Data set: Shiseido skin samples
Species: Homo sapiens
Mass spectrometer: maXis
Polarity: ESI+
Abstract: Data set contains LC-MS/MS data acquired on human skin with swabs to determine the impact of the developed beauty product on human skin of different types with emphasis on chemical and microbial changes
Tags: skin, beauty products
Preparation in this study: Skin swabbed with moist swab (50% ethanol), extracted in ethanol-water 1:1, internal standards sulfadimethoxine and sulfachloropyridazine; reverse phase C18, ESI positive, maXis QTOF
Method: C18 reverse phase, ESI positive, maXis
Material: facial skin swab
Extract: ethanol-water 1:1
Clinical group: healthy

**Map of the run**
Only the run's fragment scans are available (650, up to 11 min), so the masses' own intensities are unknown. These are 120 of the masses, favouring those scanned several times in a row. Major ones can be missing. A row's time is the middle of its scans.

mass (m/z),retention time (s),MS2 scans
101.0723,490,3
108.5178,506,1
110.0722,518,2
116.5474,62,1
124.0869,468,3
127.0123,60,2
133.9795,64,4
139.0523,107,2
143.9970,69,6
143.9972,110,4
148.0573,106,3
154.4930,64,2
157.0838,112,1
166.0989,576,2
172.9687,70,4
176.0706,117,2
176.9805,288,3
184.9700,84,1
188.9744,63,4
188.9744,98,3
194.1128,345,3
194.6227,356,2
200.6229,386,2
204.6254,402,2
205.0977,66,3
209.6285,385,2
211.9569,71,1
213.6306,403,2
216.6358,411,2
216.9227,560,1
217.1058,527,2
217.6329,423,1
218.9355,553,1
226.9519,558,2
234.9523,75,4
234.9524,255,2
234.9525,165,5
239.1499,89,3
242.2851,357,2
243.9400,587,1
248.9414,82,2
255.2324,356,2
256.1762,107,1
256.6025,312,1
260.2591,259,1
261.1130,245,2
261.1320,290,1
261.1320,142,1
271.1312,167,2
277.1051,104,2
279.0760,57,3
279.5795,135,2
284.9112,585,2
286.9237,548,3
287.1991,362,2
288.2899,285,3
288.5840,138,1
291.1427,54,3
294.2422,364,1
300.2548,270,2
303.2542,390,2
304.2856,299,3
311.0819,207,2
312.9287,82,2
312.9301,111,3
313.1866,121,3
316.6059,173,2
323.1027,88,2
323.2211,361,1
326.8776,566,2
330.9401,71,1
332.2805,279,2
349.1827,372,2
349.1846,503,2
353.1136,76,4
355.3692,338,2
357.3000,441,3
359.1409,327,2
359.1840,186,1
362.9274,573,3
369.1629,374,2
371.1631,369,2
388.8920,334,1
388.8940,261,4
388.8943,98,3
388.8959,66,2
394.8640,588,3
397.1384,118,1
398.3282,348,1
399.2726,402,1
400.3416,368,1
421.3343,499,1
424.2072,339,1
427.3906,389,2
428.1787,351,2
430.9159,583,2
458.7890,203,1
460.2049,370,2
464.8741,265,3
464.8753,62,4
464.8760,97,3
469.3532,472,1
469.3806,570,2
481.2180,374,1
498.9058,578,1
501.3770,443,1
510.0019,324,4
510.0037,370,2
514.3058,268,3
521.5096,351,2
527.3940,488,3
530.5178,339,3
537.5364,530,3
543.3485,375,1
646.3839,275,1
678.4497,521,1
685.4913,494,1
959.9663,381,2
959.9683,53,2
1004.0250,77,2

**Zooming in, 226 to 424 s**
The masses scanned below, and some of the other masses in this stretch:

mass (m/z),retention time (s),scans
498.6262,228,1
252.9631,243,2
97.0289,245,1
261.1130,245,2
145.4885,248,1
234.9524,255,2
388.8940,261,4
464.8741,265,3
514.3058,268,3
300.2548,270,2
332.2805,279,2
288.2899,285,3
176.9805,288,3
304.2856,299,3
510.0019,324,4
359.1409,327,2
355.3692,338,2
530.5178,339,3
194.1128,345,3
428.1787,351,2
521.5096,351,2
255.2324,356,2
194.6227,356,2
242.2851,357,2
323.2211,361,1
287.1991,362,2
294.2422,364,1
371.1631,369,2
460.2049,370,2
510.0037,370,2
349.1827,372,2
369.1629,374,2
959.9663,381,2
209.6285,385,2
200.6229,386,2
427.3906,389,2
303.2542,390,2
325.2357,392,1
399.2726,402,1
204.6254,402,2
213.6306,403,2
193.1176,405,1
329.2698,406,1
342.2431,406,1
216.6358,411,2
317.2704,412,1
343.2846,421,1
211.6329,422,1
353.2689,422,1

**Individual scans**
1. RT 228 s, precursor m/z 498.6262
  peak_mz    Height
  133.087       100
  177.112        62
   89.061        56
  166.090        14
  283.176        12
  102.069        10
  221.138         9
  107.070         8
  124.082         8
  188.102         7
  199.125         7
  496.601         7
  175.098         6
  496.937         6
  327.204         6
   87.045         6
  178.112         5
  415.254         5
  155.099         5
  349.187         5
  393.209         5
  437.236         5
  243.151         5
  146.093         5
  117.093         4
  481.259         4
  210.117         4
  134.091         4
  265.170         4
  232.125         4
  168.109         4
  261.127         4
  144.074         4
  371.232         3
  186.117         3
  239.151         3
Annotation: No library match. No confident formula.

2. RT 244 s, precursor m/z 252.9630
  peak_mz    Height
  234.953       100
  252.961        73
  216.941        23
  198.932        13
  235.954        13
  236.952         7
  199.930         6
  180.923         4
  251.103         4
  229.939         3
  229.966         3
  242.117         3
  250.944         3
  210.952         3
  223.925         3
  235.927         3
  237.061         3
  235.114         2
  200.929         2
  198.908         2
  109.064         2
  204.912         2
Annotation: Reads as inorganic or metal-containing ion. (p = 0.80)

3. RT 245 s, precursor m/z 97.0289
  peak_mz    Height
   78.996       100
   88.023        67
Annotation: Ion formula probably C5H5O2+. A better scan would help confirm this.

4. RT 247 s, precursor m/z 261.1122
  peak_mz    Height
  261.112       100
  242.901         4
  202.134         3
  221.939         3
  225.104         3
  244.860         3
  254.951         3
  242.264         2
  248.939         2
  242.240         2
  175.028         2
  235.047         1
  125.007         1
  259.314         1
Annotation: Ion formula probably C13H18NaO4+. A better scan would help confirm this.

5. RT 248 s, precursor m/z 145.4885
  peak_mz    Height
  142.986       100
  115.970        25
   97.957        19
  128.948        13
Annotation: Reads as inorganic or metal-containing ion. A better scan would help confirm this. (p = 0.77)

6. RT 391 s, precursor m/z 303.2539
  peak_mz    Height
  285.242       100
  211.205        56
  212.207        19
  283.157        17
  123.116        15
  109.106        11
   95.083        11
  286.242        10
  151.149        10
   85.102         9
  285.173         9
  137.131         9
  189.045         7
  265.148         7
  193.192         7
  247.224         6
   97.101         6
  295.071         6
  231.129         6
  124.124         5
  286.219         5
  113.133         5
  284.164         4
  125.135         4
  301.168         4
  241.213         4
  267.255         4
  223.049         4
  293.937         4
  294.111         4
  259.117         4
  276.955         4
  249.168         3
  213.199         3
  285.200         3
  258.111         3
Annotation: Probably MG 14:0, C17H34O4, as [M+H]+. A better scan would help confirm this. (p = 0.83).
Assigned peaks: 85.102 = C6H13+; 97.101 = C7H13+; 113.133 = C8H17+; 123.116 = C9H15+; 137.131 = C10H17+; 151.149 = C11H19+; 211.205 = C14H27O+ (C3H8O3 lost); 285.242 = C17H33O3+ (H2O lost)

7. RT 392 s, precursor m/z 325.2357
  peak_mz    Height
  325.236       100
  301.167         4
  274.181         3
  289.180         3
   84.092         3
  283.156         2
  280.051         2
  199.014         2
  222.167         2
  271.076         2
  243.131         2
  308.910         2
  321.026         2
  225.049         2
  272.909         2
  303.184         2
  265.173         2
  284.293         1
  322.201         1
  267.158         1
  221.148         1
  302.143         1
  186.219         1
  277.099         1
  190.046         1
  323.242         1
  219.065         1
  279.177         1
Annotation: Appears at about the same time as scan 6, and together they fit one molecule, C17H34O4, as [M+H]+ there and [M+Na]+ here. That would make the ion C17H34NaO4+.

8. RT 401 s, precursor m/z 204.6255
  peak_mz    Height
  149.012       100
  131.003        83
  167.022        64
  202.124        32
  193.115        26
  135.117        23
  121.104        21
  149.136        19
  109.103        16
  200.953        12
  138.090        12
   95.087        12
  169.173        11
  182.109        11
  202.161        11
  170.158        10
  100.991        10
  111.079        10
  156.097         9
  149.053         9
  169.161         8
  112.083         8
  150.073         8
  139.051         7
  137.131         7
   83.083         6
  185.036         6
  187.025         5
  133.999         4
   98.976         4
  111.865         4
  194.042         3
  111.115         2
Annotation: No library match. No confident formula.

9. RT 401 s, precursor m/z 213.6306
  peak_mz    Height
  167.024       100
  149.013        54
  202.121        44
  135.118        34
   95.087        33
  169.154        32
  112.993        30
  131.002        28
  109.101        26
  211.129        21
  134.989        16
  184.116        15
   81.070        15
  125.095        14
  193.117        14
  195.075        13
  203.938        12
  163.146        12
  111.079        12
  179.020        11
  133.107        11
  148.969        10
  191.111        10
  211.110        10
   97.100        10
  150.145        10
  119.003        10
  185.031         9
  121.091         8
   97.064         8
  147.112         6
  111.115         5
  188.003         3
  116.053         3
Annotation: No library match. No confident formula.

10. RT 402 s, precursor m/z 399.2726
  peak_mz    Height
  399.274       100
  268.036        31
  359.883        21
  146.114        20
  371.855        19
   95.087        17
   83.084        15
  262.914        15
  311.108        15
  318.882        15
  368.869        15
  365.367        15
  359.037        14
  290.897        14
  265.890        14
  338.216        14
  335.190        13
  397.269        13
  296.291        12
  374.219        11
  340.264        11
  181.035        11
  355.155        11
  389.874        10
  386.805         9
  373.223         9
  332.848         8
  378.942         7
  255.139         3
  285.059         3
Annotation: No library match. No confident formula.

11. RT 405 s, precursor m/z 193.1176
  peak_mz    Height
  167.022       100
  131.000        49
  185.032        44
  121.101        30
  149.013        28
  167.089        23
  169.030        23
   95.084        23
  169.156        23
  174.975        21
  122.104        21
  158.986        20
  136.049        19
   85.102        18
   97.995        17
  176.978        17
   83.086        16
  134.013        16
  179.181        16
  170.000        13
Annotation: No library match. No confident formula.

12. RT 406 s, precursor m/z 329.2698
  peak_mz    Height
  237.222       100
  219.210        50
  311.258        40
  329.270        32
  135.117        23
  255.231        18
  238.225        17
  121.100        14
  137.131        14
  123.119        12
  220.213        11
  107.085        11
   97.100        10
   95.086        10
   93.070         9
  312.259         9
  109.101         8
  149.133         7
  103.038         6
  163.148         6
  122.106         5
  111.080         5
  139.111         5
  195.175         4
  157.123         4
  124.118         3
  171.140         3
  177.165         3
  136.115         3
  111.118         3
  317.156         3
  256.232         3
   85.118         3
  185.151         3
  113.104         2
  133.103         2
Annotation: Probably MG 16:1, C19H36O4, as [M+H]+. (p = 0.77).
Assigned peaks: 93.070 = C7H9+; 95.086 = C7H11+; 97.100 = C7H13+; 103.038 = C4H7O3+; 107.085 = C8H11+; 109.101 = C8H13+; 111.080 = C7H11O+; 121.100 = C9H13+; 123.119 = C9H15+; 135.117 = C10H15+; 137.131 = C10H17+; 139.111 = C9H15O+; 149.133 = C11H17+; 163.148 = C12H19+; 195.175 = C13H23O+; 219.210 = C16H27+; 237.222 = C16H29O+ (C3H8O3 lost); 255.231 = C16H31O2+ (C3H6O2 lost); 311.258 = C19H35O3+ (H2O lost); 329.270 = precursor

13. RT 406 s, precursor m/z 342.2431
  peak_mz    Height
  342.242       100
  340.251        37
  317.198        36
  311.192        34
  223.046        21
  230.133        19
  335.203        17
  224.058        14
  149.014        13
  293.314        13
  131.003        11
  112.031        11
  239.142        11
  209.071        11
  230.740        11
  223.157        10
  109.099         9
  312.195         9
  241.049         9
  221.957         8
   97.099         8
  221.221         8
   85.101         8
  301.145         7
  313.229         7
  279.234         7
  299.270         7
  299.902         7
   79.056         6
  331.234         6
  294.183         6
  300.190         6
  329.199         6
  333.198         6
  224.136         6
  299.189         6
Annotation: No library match. No confident formula.

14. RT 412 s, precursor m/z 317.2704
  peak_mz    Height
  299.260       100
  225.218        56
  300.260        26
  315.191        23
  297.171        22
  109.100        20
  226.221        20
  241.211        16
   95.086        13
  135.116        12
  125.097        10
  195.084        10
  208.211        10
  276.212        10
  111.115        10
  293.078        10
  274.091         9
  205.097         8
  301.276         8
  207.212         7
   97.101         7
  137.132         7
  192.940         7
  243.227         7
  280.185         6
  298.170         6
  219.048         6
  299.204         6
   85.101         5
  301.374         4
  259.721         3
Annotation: The ion is C18H37O4+. A better scan would help confirm this.

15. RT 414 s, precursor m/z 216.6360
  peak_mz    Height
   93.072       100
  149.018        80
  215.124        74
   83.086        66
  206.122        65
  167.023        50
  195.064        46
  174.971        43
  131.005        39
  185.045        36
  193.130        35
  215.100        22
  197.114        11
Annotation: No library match. No confident formula.

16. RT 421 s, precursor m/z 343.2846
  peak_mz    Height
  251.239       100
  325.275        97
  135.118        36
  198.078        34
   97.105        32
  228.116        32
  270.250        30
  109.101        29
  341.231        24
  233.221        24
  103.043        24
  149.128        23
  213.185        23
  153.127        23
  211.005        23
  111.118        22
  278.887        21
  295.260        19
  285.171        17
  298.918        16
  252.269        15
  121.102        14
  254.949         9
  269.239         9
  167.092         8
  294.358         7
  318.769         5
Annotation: Probably MG 17:1, C20H38O4, as [M+H]+. (p = 0.74).
Assigned peaks: 109.101 = C8H13+; 111.118 = C8H15+; 121.102 = C9H13+; 135.118 = C10H15+; 153.127 = C10H17O+; 213.185 = C13H25O2+; 251.239 = C17H31O+ (C3H8O3 lost); 325.275 = C20H37O3+ (H2O lost)

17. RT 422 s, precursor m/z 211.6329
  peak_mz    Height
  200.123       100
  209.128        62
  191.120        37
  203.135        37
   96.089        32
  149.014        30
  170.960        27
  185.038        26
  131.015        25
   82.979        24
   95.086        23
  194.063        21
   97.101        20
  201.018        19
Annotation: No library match. No confident formula.

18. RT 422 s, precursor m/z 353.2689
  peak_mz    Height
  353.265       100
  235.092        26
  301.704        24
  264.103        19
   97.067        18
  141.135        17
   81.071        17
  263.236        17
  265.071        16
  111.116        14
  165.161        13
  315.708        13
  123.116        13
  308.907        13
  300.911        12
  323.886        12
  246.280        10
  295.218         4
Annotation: The ion is C19H38NaO4+. This ion alone may not settle the call. Some main peaks are unassigned, so the spectrum may be mixed.

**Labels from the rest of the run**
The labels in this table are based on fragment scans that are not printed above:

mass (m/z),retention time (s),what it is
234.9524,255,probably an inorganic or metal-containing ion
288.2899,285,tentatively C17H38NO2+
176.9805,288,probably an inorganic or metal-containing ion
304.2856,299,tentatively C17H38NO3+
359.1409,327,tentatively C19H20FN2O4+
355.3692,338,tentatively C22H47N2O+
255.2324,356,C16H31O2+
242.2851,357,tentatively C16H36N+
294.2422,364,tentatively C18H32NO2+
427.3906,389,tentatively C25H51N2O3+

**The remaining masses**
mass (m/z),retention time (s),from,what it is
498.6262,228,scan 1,unassigned
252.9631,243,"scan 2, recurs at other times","probably an inorganic or metal-containing ion (perhaps background, or a peak's tail)"
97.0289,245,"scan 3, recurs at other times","tentatively C5H5O2+ (perhaps background, or a peak's tail)"
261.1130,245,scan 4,tentatively C13H18NaO4+
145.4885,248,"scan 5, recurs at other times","probably an inorganic or metal-containing ion (perhaps background, or a peak's tail)"
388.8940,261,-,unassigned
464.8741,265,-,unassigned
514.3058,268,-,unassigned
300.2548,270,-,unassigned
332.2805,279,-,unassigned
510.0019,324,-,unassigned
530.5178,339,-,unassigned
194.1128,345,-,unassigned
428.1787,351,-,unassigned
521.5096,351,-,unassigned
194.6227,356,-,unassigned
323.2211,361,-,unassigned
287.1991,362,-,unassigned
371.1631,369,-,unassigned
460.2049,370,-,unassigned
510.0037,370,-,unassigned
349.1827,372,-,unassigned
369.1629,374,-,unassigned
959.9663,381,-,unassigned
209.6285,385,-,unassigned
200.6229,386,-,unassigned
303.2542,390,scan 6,"likely MG 14:0, C17H34O4 [M+H]+"
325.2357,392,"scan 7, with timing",probably [M+Na]+ of the molecule that gives 303.2542 (likely MG 14:0)
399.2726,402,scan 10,unassigned
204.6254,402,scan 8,unassigned
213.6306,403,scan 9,unassigned
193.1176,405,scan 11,unassigned
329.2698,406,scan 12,"likely MG 16:1, C19H36O4 [M+H]+"
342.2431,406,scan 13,unassigned
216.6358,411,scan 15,unassigned
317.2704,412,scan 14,probably C18H37O4+
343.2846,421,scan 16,"likely MG 17:1, C20H38O4 [M+H]+"
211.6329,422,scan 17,unassigned
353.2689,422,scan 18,probably C19H38NaO4+ (the spectrum may be mixed)

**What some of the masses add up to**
- At 390 s, 2 masses probably come from one molecule, likely MG 14:0 (C17H34O4): 303.2542 [M+H]+ and 325.2357 [M+Na]+.